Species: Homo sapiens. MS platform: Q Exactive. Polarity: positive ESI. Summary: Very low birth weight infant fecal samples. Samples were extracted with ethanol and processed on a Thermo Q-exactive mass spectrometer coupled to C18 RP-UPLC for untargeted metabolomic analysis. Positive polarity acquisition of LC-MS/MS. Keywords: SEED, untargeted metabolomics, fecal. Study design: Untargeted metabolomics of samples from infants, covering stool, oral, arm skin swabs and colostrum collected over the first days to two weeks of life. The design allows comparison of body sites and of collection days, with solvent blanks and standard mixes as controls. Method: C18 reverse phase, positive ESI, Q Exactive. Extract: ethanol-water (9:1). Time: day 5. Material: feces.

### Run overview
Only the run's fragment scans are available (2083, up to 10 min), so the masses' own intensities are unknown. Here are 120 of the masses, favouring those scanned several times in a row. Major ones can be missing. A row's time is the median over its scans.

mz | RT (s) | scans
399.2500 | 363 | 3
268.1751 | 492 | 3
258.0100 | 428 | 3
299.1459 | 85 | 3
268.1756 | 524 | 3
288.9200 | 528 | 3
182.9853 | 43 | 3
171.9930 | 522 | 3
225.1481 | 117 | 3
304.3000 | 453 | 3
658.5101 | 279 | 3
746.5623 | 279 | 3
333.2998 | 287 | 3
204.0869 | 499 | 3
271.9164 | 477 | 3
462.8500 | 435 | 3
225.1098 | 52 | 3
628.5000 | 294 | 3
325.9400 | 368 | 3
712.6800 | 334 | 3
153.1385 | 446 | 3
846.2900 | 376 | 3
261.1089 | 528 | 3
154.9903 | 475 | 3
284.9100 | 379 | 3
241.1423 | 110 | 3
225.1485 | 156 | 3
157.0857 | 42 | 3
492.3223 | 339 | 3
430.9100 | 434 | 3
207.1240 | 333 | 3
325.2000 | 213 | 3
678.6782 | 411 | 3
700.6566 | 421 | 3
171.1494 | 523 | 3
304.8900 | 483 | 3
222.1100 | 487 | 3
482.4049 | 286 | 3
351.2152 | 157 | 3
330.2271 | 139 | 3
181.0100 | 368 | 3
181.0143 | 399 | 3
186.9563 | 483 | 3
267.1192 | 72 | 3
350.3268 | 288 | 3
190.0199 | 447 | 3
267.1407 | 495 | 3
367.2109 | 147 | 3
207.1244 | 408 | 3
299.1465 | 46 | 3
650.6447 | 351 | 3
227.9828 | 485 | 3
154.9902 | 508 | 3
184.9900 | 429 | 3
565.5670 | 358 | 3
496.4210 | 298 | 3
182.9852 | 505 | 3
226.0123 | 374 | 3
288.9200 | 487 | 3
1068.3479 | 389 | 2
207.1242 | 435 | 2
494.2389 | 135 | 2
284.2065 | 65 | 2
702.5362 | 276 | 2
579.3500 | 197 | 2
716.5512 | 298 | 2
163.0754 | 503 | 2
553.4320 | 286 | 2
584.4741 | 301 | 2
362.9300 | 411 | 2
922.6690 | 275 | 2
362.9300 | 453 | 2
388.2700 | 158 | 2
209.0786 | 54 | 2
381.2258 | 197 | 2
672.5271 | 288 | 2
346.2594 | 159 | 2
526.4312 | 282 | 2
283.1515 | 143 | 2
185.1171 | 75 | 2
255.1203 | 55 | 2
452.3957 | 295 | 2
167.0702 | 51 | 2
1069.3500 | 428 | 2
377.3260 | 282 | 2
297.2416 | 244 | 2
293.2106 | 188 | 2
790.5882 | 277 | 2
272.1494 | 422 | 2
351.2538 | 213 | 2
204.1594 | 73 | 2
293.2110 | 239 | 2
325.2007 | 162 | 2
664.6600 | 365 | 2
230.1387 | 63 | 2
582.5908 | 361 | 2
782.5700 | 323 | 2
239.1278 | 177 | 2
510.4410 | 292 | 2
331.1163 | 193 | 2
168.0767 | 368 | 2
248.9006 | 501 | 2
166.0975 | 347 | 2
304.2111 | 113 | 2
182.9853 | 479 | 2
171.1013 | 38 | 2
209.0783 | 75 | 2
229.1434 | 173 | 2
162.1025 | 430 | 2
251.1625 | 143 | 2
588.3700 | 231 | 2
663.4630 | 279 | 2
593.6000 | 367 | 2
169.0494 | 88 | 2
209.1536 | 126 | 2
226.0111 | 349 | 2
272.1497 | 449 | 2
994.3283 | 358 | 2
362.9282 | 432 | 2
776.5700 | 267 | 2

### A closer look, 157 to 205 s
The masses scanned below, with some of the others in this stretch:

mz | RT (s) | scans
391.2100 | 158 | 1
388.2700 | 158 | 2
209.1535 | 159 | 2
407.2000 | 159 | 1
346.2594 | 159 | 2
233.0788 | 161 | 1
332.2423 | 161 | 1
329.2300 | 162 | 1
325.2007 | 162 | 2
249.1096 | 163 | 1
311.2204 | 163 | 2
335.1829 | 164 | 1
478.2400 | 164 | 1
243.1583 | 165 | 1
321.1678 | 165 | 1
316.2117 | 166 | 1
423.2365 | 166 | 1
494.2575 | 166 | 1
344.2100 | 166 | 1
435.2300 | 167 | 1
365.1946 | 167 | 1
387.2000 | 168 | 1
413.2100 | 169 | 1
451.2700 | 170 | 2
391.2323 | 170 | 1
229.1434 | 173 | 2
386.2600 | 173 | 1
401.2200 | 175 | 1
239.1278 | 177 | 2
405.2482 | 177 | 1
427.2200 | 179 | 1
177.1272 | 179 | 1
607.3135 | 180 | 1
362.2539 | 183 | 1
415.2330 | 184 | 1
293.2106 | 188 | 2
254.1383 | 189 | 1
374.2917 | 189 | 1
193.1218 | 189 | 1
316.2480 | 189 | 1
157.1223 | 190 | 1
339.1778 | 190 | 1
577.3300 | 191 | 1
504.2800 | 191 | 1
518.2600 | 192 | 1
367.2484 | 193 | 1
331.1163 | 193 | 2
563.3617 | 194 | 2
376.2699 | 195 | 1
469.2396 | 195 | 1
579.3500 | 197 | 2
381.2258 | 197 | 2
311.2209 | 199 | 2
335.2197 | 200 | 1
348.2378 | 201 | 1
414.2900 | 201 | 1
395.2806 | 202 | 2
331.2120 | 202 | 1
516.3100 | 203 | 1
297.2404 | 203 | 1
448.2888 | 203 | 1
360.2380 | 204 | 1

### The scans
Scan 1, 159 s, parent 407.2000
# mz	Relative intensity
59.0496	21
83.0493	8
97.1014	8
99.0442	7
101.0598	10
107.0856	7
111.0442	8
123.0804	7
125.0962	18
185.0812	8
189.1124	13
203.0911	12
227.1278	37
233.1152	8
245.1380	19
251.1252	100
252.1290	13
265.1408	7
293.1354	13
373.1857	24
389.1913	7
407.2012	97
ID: By mass alone: 125.0962 C8H13O+, 111.0442 C6H7O2+, 107.0856 C8H11+, 101.0598 C5H9O2+, 99.0442 C5H7O2+, 97.1014 C7H13+, 83.0493 C5H7O+, 59.0496 C3H7O+. No formula scored well. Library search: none.

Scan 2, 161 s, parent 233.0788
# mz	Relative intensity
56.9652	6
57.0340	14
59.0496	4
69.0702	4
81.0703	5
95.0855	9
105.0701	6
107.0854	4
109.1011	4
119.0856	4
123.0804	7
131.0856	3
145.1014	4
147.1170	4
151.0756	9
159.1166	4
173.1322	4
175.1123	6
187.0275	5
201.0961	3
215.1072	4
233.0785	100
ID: C11H14NaO4+; most likely C11H14O4 as [M+Na]+. No structure assigned.
Possible structures for C11H14O4 [M+Na]+ (probability):
- COc1ccc(CCC(=O)O)cc1OC (0.19)
- none of these (0.81)
Peak formulas, by exact mass:
- 57.0340 C3H5O+ (loss of C8H9NaO3)
- 59.0496 C3H7O+ (loss of C8H7NaO3)
- 69.0702 C5H9+ (loss of C6H5NaO4)
- 81.0703 C6H9+ (loss of C5H5NaO4)
- 95.0855 C7H11+ (loss of C4H3NaO4)
- 105.0701 C8H9+ (loss of C3H5NaO4)
- 107.0854 C8H11+ (loss of C3H3NaO4)
- 109.1011 C8H13+ (loss of C3HNaO4)
- 119.0856 C9H11+ (loss of C2H3NaO4)
- 123.0804 C8H11O+ (loss of C3H3NaO3)
- 131.0856 C10H11+ (loss of CH3NaO4)
- 151.0756 C9H11O2+ (loss of C2H3NaO2)
- 233.0785 C11H14NaO4+ (precursor)

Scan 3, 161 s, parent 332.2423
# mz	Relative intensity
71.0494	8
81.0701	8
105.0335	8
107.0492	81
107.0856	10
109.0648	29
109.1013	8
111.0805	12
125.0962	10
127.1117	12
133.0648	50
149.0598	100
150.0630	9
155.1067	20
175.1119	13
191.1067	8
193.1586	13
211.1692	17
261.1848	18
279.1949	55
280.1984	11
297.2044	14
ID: C17H34NO5+; most likely C17H30O5 as [M+NH4]+. No structure assigned.
Peak formulas, by exact mass:
- 71.0494 C4H7O+
- 81.0701 C6H9+
- 105.0335 C7H5O+
- 107.0492 C7H7O+
- 107.0856 C8H11+
- 109.0648 C7H9O+
- 109.1013 C8H13+
- 111.0805 C7H11O+
- 125.0962 C8H13O+
- 127.1117 C8H15O+
- 133.0648 C9H9O+
- 149.0598 C9H9O2+
- 155.1067 C9H15O2+ (loss of C8H19NO3)
- 175.1119 C12H15O+
- 211.1692 C13H23O2+ (loss of C4H11NO3)
- 261.1848 C17H25O2+
- 279.1949 C17H27O3+ (loss of 2 H2O + NH3)

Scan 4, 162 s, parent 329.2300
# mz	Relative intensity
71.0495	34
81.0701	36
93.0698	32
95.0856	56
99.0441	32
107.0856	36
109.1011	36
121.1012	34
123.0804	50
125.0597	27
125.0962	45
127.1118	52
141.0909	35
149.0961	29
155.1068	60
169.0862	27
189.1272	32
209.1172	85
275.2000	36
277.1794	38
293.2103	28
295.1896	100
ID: C18H33O5+; most likely C18H32O5 as [M+H]+. No structure assigned.
Peak formulas, by exact mass:
- 71.0495 C4H7O+
- 81.0701 C6H9+
- 93.0698 C7H9+
- 95.0856 C7H11+
- 99.0441 C5H7O2+
- 107.0856 C8H11+
- 109.1011 C8H13+
- 121.1012 C9H13+
- 123.0804 C8H11O+
- 125.0597 C7H9O2+
- 125.0962 C8H13O+
- 127.1118 C8H15O+
- 141.0909 C8H13O2+ (loss of C10H20O3)
- 149.0961 C10H13O+
- 155.1068 C9H15O2+ (loss of C9H18O3)
- 169.0862 C9H13O3+ (loss of C9H20O2)
- 275.2000 C18H27O2+ (loss of 3 H2O)
- 277.1794 C17H25O3+
- 293.2103 C18H29O3+ (loss of 2 H2O)
- 295.1896 C17H27O4+

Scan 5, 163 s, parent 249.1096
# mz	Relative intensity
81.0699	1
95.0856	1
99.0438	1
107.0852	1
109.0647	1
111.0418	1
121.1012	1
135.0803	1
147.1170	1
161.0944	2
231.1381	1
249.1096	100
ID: Tentative composition C12H18NaO4+.
Possible structures for C12H18O4 [M+Na]+ (probability):
- 3, 5, 7-trimethyl-2, 5-octadienedioic-8-methyl ester, COC(=O)C(C)C=C(C)CC(C)=CC(=O)O (0.20)
- none of these (0.80)
Peak formulas, by exact mass:
- 81.0699 C6H9+ (loss of C6H9NaO4)
- 95.0856 C7H11+ (loss of C5H7NaO4)
- 99.0438 C5H7O2+ (loss of C7H11NaO2)
- 107.0852 C8H11+ (loss of C4H7NaO4)
- 109.0647 C7H9O+ (loss of C5H9NaO3)
- 111.0418 C4H8NaO2+ (loss of C8H10O2)
- 121.1012 C9H13+ (loss of C3H5NaO4)
- 135.0803 C9H11O+ (loss of C3H7NaO3)
- 147.1170 C11H15+ (loss of CH3NaO4)
- 161.0944 C9H14NaO+ (loss of C3H4O3)
- 249.1096 C12H18NaO4+ (precursor)

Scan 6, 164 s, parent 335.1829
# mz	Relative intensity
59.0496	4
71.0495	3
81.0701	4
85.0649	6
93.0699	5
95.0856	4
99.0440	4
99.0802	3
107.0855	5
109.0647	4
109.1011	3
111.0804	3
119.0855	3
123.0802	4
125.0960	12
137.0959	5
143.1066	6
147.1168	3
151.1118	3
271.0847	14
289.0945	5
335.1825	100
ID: C17H28NaO5+; most likely C17H28O5 as [M+Na]+. No structure assigned. This scan alone may not settle the call.
Peak formulas, by exact mass:
- 59.0496 C3H7O+
- 71.0495 C4H7O+
- 81.0701 C6H9+
- 85.0649 C5H9O+
- 93.0699 C7H9+
- 95.0856 C7H11+
- 99.0440 C5H7O2+
- 99.0802 C6H11O+
- 107.0855 C8H11+
- 109.0647 C7H9O+
- 109.1011 C8H13+
- 111.0804 C7H11O+
- 119.0855 C9H11+
- 123.0802 C8H11O+
- 125.0960 C8H13O+
- 137.0959 C9H13O+ (loss of C8H15NaO4)
- 143.1066 C8H15O2+ (loss of C9H13NaO3)
- 147.1168 C11H15+ (loss of C6H13NaO5)
- 151.1118 C10H15O+ (loss of C7H13NaO4)
- 335.1825 C17H28NaO5+ (precursor)

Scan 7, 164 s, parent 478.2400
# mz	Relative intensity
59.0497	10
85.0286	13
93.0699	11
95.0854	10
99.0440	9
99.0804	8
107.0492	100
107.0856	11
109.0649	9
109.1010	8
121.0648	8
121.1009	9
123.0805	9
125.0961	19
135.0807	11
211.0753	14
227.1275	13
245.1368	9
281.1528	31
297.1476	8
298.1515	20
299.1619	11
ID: By mass alone: 135.0807 C9H11O+, 125.0961 C8H13O+, 123.0805 C8H11O+, 121.1009 C9H13+, 109.1010 C8H13+, 109.0649 C7H9O+, 107.0856 C8H11+, 107.0492 C7H7O+, 95.0854 C7H11+, 93.0699 C7H9+, 85.0286 C4H5O2+, 59.0497 C3H7O+. Formula candidates: C20H36N3O10+, score 0.14. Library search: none.

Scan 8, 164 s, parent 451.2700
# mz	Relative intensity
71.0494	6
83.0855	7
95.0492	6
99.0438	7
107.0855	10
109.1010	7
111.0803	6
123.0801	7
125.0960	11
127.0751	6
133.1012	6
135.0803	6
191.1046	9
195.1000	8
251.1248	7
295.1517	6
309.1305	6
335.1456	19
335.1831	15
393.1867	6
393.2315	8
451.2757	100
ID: By mass alone: 133.1012 C10H13+, 109.1010 C8H13+, 107.0855 C8H11+, 95.0492 C6H7O+, 83.0855 C6H11+, 71.0494 C4H7O+. No formula scored well. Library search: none.

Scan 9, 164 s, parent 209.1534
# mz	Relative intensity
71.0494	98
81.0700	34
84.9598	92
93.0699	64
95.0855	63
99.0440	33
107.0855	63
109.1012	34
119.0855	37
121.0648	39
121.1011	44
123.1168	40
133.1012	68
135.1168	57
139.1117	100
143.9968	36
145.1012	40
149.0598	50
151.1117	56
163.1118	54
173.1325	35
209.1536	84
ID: C13H21O2+; most likely C13H20O2 as [M+H]+. No structure assigned.
Peak formulas, by exact mass:
- 71.0494 C4H7O+ (loss of C9H14O)
- 81.0700 C6H9+ (loss of C7H12O2)
- 93.0699 C7H9+ (loss of C6H12O2)
- 95.0855 C7H11+ (loss of C6H10O2)
- 99.0440 C5H7O2+ (loss of C8H14)
- 107.0855 C8H11+ (loss of C5H10O2)
- 109.1012 C8H13+ (loss of C5H8O2)
- 119.0855 C9H11+ (loss of C4H10O2)
- 121.0648 C8H9O+ (loss of C5H12O)
- 121.1011 C9H13+ (loss of C4H8O2)
- 123.1168 C9H15+ (loss of C4H6O2)
- 133.1012 C10H13+ (loss of C3H8O2)
- 135.1168 C10H15+ (loss of C3H6O2)
- 139.1117 C9H15O+ (loss of C4H6O)
- 145.1012 C11H13+
- 151.1117 C10H15O+ (loss of C3H6O)
- 163.1118 C11H15O+ (loss of C2H6O)
- 173.1325 C13H17+ (loss of 2 H2O)
- 209.1536 C13H21O2+ (precursor)

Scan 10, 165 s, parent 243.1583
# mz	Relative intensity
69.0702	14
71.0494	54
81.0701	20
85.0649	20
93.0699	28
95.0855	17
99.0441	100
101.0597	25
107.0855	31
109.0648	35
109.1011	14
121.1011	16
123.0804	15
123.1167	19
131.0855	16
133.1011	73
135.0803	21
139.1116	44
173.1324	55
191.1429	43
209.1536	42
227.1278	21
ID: C13H23O4+; most likely C13H22O4 as [M+H]+. No structure assigned.
Peak formulas, by exact mass:
- 69.0702 C5H9+ (loss of C8H14O4)
- 71.0494 C4H7O+ (loss of C9H16O3)
- 81.0701 C6H9+ (loss of C7H14O4)
- 85.0649 C5H9O+ (loss of C8H14O3)
- 93.0699 C7H9+ (loss of C6H14O4)
- 95.0855 C7H11+ (loss of C6H12O4)
- 99.0441 C5H7O2+ (loss of C8H16O2)
- 101.0597 C5H9O2+ (loss of C8H14O2)
- 107.0855 C8H11+ (loss of C5H12O4)
- 109.0648 C7H9O+ (loss of C6H14O3)
- 109.1011 C8H13+ (loss of C5H10O4)
- 121.1011 C9H13+ (loss of C4H10O4)
- 123.0804 C8H11O+ (loss of C5H12O3)
- 123.1167 C9H15+ (loss of C4H8O4)
- 131.0855 C10H11+
- 133.1011 C10H13+
- 139.1116 C9H15O+ (loss of C4H8O3)
- 227.1278 C12H19O4+ (loss of CH4)

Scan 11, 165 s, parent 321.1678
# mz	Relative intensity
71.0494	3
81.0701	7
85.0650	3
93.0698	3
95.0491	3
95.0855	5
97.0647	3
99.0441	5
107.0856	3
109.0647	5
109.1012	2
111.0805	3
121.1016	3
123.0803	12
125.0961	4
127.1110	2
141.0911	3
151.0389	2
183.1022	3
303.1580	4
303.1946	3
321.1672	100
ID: Losses from the precursor: H2O to 303.1580. Formula candidates: C18H25O5+, score 0.79. The first would be C18H24O5 as [M+H]+. Under C18H25O5+: peaks explained: 303.1580 C18H23O4+, 183.1022 C10H15O3+, 151.0389 C8H7O3+, 141.0911 C8H13O2+, 127.1110 C8H15O+, 125.0961 C8H13O+, 123.0803 C8H11O+, 121.1016 C9H13+, 111.0805 C7H11O+, 109.1012 C8H13+, 109.0647 C7H9O+, 107.0856 C8H11+, 99.0441 C5H7O2+, 97.0647 C6H9O+, 95.0855 C7H11+, 95.0491 C6H7O+, 93.0698 C7H9+, 85.0650 C5H9O+, 81.0701 C6H9+, 71.0494 C4H7O+. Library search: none.

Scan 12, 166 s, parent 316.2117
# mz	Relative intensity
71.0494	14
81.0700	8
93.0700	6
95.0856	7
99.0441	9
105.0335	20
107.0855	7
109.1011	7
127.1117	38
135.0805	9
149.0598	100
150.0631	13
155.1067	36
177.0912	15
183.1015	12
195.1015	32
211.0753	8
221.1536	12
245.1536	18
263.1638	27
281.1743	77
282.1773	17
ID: C16H30NO5+; most likely C16H26O5 as [M+NH4]+. No structure assigned.
Peak formulas, by exact mass:
- 71.0494 C4H7O+
- 81.0700 C6H9+
- 93.0700 C7H9+
- 95.0856 C7H11+
- 99.0441 C5H7O2+
- 105.0335 C7H5O+
- 107.0855 C8H11+
- 109.1011 C8H13+
- 127.1117 C8H15O+ (loss of C8H15NO4)
- 135.0805 C9H11O+
- 149.0598 C9H9O2+
- 155.1067 C9H15O2+ (loss of C7H15NO3)
- 183.1015 C10H15O3+ (loss of C6H15NO2)
- 221.1536 C14H21O2+
- 245.1536 C16H21O2+
- 263.1638 C16H23O3+ (loss of 2 H2O + NH3)
- 281.1743 C16H25O4+ (loss of H2O + NH3)

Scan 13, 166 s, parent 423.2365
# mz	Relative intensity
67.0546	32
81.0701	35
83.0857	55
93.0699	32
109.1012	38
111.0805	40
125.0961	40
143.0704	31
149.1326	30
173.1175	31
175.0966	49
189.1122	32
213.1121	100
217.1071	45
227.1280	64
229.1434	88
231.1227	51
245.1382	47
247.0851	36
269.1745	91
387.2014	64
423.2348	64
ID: By mass alone: 173.1175 C9H17O3+, 149.1326 C11H17+, 143.0704 C7H11O3+, 111.0805 C7H11O+, 109.1012 C8H13+, 93.0699 C7H9+, 83.0857 C6H11+, 81.0701 C6H9+, 67.0546 C5H7+. Formula candidates: C23H35O7+, score 0.38. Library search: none.

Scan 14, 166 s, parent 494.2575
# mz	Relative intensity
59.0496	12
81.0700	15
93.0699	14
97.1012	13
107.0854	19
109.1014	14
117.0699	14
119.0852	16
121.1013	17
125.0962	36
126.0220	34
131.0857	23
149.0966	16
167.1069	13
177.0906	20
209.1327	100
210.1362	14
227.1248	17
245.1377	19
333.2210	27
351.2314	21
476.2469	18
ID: Tentative composition C22H40NO11+. This scan alone may not settle the call.
Peak formulas, by exact mass:
- 59.0496 C3H7O+
- 81.0700 C6H9+
- 93.0699 C7H9+
- 97.1012 C7H13+
- 107.0854 C8H11+
- 109.1014 C8H13+
- 117.0699 C9H9+
- 119.0852 C9H11+
- 121.1013 C9H13+
- 125.0962 C8H13O+
- 131.0857 C10H11+
- 149.0966 C10H13O+
- 167.1069 C10H15O2+
- 177.0906 C11H13O2+
- 209.1327 C16H17+
- 245.1377 C12H21O5+
- 476.2469 C22H38NO10+ (loss of H2O)

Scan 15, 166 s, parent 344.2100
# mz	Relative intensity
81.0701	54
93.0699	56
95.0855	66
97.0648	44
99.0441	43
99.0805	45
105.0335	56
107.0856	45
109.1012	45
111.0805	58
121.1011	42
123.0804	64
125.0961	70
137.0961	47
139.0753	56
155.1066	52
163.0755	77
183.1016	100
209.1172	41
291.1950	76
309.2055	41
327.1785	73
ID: By mass alone: 121.1011 C9H13+, 111.0805 C7H11O+, 109.1012 C8H13+, 107.0856 C8H11+, 99.0441 C5H7O2+, 97.0648 C6H9O+, 95.0855 C7H11+, 93.0699 C7H9+, 81.0701 C6H9+. No formula scored well. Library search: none.

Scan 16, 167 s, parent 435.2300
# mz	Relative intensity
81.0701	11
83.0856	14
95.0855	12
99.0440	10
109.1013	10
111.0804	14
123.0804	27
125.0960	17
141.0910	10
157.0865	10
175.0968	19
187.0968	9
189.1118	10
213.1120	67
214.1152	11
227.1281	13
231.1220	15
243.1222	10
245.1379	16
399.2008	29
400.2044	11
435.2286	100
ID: Tentative composition C26H36KO3+. Another ion of the same compound would help confirm this.

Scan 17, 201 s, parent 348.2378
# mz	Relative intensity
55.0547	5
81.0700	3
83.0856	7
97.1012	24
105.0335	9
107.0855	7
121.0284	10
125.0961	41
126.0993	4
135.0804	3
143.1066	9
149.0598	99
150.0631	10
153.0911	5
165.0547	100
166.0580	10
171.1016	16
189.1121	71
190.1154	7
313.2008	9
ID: C17H34NO6+; most likely C17H30O6 as [M+NH4]+. No structure assigned.
Peak formulas, by exact mass:
- 55.0547 C4H7+
- 83.0856 C6H11+
- 97.1012 C7H13+
- 105.0335 C7H5O+
- 107.0855 C8H11+
- 121.0284 C7H5O2+
- 125.0961 C8H13O+
- 143.1066 C8H15O2+
- 149.0598 C9H9O2+
- 153.0911 C9H13O2+
- 165.0547 C9H9O3+
- 171.1016 C9H15O3+ (loss of C8H19NO3)
- 189.1121 C9H17O4+ (loss of C8H17NO2)
- 313.2008 C17H29O5+ (loss of H2O + NH3)

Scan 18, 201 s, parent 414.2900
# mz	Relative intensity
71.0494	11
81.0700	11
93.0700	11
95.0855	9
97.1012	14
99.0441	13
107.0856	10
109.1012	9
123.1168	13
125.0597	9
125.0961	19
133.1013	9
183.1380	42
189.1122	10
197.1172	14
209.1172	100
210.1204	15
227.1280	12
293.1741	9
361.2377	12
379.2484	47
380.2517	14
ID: By mass alone: 133.1013 C10H13+, 123.1168 C9H15+, 109.1012 C8H13+, 107.0856 C8H11+, 97.1012 C7H13+, 95.0855 C7H11+, 93.0700 C7H9+, 81.0700 C6H9+, 71.0494 C4H7O+. No formula scored well. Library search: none.

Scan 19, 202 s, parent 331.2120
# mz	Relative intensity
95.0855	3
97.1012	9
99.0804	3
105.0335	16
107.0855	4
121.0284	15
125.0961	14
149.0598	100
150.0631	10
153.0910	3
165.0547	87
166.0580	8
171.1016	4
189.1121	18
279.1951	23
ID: Comes out with scan 17, and together they fit one molecule, C17H30O6, as [M+NH4]+ there and [M+H]+ here. So this ion is probably C17H31O6+.
Peak formulas, by exact mass:
- 97.1012 C7H13+
- 105.0335 C7H5O+
- 107.0855 C8H11+
- 121.0284 C7H5O2+
- 125.0961 C8H13O+
- 149.0598 C9H9O2+
- 165.0547 C9H9O3+
- 171.1016 C9H15O3+ (loss of C8H16O3)
- 189.1121 C9H17O4+ (loss of C8H14O2)

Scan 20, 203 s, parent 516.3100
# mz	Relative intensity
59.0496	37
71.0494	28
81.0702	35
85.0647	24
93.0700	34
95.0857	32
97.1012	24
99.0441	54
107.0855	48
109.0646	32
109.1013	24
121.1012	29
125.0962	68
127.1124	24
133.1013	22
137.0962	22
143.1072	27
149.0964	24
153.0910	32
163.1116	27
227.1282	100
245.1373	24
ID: Formula candidates: C33H42NO4+, score 0.51; C25H46N3O6S+, score 0.25; C26H47NO7P+, score 0.18. Under C33H42NO4+: fragment formulas: 227.1282 C12H19O4+, 163.1116 C11H15O+, 153.0910 C9H13O2+, 149.0964 C10H13O+, 143.1072 C8H15O2+, 137.0962 C9H13O+, 133.1013 C10H13+, 127.1124 C8H15O+, 125.0962 C8H13O+, 121.1012 C9H13+, 109.1013 C8H13+, 109.0646 C7H9O+, 107.0855 C8H11+, 99.0441 C5H7O2+, 97.1012 C7H13+, 95.0857 C7H11+, 93.0700 C7H9+, 85.0647 C5H9O+, 81.0702 C6H9+, 71.0494 C4H7O+, 59.0496 C3H7O+. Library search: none.

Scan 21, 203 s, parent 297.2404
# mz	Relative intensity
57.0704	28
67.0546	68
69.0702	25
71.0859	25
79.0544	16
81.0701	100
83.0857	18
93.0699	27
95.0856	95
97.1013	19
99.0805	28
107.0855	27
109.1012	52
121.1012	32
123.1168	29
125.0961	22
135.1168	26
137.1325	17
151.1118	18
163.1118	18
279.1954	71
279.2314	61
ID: Tentatively the lipid FA 18:1;O2 (C18H34O4, [M+H-H2O]+).
Peak formulas, by exact mass:
- 57.0704 C4H9+
- 67.0546 C5H7+
- 69.0702 C5H9+
- 71.0859 C5H11+
- 79.0544 C6H7+
- 81.0701 C6H9+
- 83.0857 C6H11+
- 93.0699 C7H9+
- 95.0856 C7H11+
- 97.1013 C7H13+
- 99.0805 C6H11O+ (loss of C12H22O2)
- 107.0855 C8H11+ (loss of C10H22O3)
- 109.1012 C8H13+ (loss of C10H20O3)
- 121.1012 C9H13+ (loss of C9H20O3)
- 123.1168 C9H15+ (loss of C9H18O3)
- 125.0961 C8H13O+ (loss of C10H20O2)
- 135.1168 C10H15+ (loss of C8H18O3)
- 137.1325 C10H17+ (loss of C8H16O3)
- 151.1118 C10H15O+ (loss of C8H18O2)
- 163.1118 C11H15O+
- 279.2314 C18H31O2+ (loss of H2O)

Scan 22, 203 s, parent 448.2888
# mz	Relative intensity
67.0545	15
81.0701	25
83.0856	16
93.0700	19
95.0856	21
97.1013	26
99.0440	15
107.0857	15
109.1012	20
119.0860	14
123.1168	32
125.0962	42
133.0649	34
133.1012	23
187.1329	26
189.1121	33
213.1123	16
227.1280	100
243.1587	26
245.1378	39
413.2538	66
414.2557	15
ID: Tentative composition C22H42NO8+.
Peak formulas, by exact mass:
- 67.0545 C5H7+
- 81.0701 C6H9+
- 83.0856 C6H11+
- 93.0700 C7H9+
- 95.0856 C7H11+
- 97.1013 C7H13+
- 99.0440 C5H7O2+
- 107.0857 C8H11+
- 109.1012 C8H13+
- 119.0860 C9H11+
- 123.1168 C9H15+
- 125.0962 C8H13O+
- 133.0649 C9H9O+
- 133.1012 C10H13+
- 187.1329 C10H19O3+
- 189.1121 C9H17O4+
- 213.1123 C11H17O4+
- 227.1280 C12H19O4+
- 243.1587 C13H23O4+
- 245.1378 C12H21O5+
- 413.2538 C22H37O7+ (loss of H2O + NH3)

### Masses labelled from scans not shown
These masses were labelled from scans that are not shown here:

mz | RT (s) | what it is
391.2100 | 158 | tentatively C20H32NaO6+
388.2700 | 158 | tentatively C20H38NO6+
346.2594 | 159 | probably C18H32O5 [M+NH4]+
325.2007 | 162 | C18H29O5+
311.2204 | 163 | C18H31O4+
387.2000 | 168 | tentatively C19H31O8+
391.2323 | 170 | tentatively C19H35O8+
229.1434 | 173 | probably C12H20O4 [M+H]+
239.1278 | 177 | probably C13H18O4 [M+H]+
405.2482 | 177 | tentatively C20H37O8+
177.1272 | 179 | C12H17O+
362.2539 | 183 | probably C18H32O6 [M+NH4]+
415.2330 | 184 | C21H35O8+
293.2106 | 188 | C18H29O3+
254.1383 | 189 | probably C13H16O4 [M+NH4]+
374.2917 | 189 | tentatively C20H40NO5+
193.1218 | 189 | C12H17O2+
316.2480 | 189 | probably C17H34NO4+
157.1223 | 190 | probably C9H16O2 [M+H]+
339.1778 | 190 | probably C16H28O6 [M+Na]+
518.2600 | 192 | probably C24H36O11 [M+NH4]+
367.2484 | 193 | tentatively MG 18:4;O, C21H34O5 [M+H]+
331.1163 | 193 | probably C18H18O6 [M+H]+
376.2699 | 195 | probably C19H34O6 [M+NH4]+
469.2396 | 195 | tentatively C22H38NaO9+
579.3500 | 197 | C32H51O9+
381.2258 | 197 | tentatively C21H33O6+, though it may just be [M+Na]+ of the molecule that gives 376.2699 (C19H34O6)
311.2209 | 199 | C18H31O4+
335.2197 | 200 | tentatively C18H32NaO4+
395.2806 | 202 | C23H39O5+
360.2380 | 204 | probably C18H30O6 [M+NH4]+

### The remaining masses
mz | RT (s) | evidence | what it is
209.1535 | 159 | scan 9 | probably C13H20O2 [M+H]+
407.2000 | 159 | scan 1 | unknown
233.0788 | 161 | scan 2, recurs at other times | probably C11H14O4 [M+Na]+ (perhaps background, or a peak's tail)
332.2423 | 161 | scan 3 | probably C17H30O5 [M+NH4]+
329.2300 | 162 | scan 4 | probably C18H32O5 [M+H]+
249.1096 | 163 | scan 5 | tentatively C12H18NaO4+
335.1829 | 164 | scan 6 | probably C17H28O5 [M+Na]+
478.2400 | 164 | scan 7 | unknown
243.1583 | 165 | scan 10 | probably C13H22O4 [M+H]+
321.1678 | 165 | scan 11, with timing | probably [M+Na]+ of the molecule that gives 316.2117 (C16H26O5)
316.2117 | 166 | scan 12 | probably C16H26O5 [M+NH4]+
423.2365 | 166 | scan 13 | unknown
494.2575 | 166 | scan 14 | tentatively C22H40NO11+
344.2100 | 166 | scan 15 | unknown
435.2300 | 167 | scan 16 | tentatively C26H36KO3+
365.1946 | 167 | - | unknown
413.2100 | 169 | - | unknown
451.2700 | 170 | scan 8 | unknown
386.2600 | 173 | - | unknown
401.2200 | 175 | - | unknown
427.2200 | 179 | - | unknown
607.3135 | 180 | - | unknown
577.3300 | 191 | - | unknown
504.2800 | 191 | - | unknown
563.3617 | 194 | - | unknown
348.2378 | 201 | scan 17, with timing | probably [M+NH4]+ of the molecule that gives 331.2120 (C17H30O6)
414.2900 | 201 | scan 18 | unknown
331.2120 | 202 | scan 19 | probably C17H30O6 [M+H]+
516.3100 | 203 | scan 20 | unknown
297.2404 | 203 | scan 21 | tentatively FA 18:1;O2, C18H34O4 [M+H-H2O]+
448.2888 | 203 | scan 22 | tentatively C22H42NO8+

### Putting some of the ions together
- At 166 s, 2 masses probably come from one molecule, C16H26O5: 316.2117 [M+NH4]+ and 321.1678 [M+Na]+.
- At 202 s, 2 masses probably come from one molecule, C17H30O6: 331.2120 [M+H]+ and 348.2378 [M+NH4]+.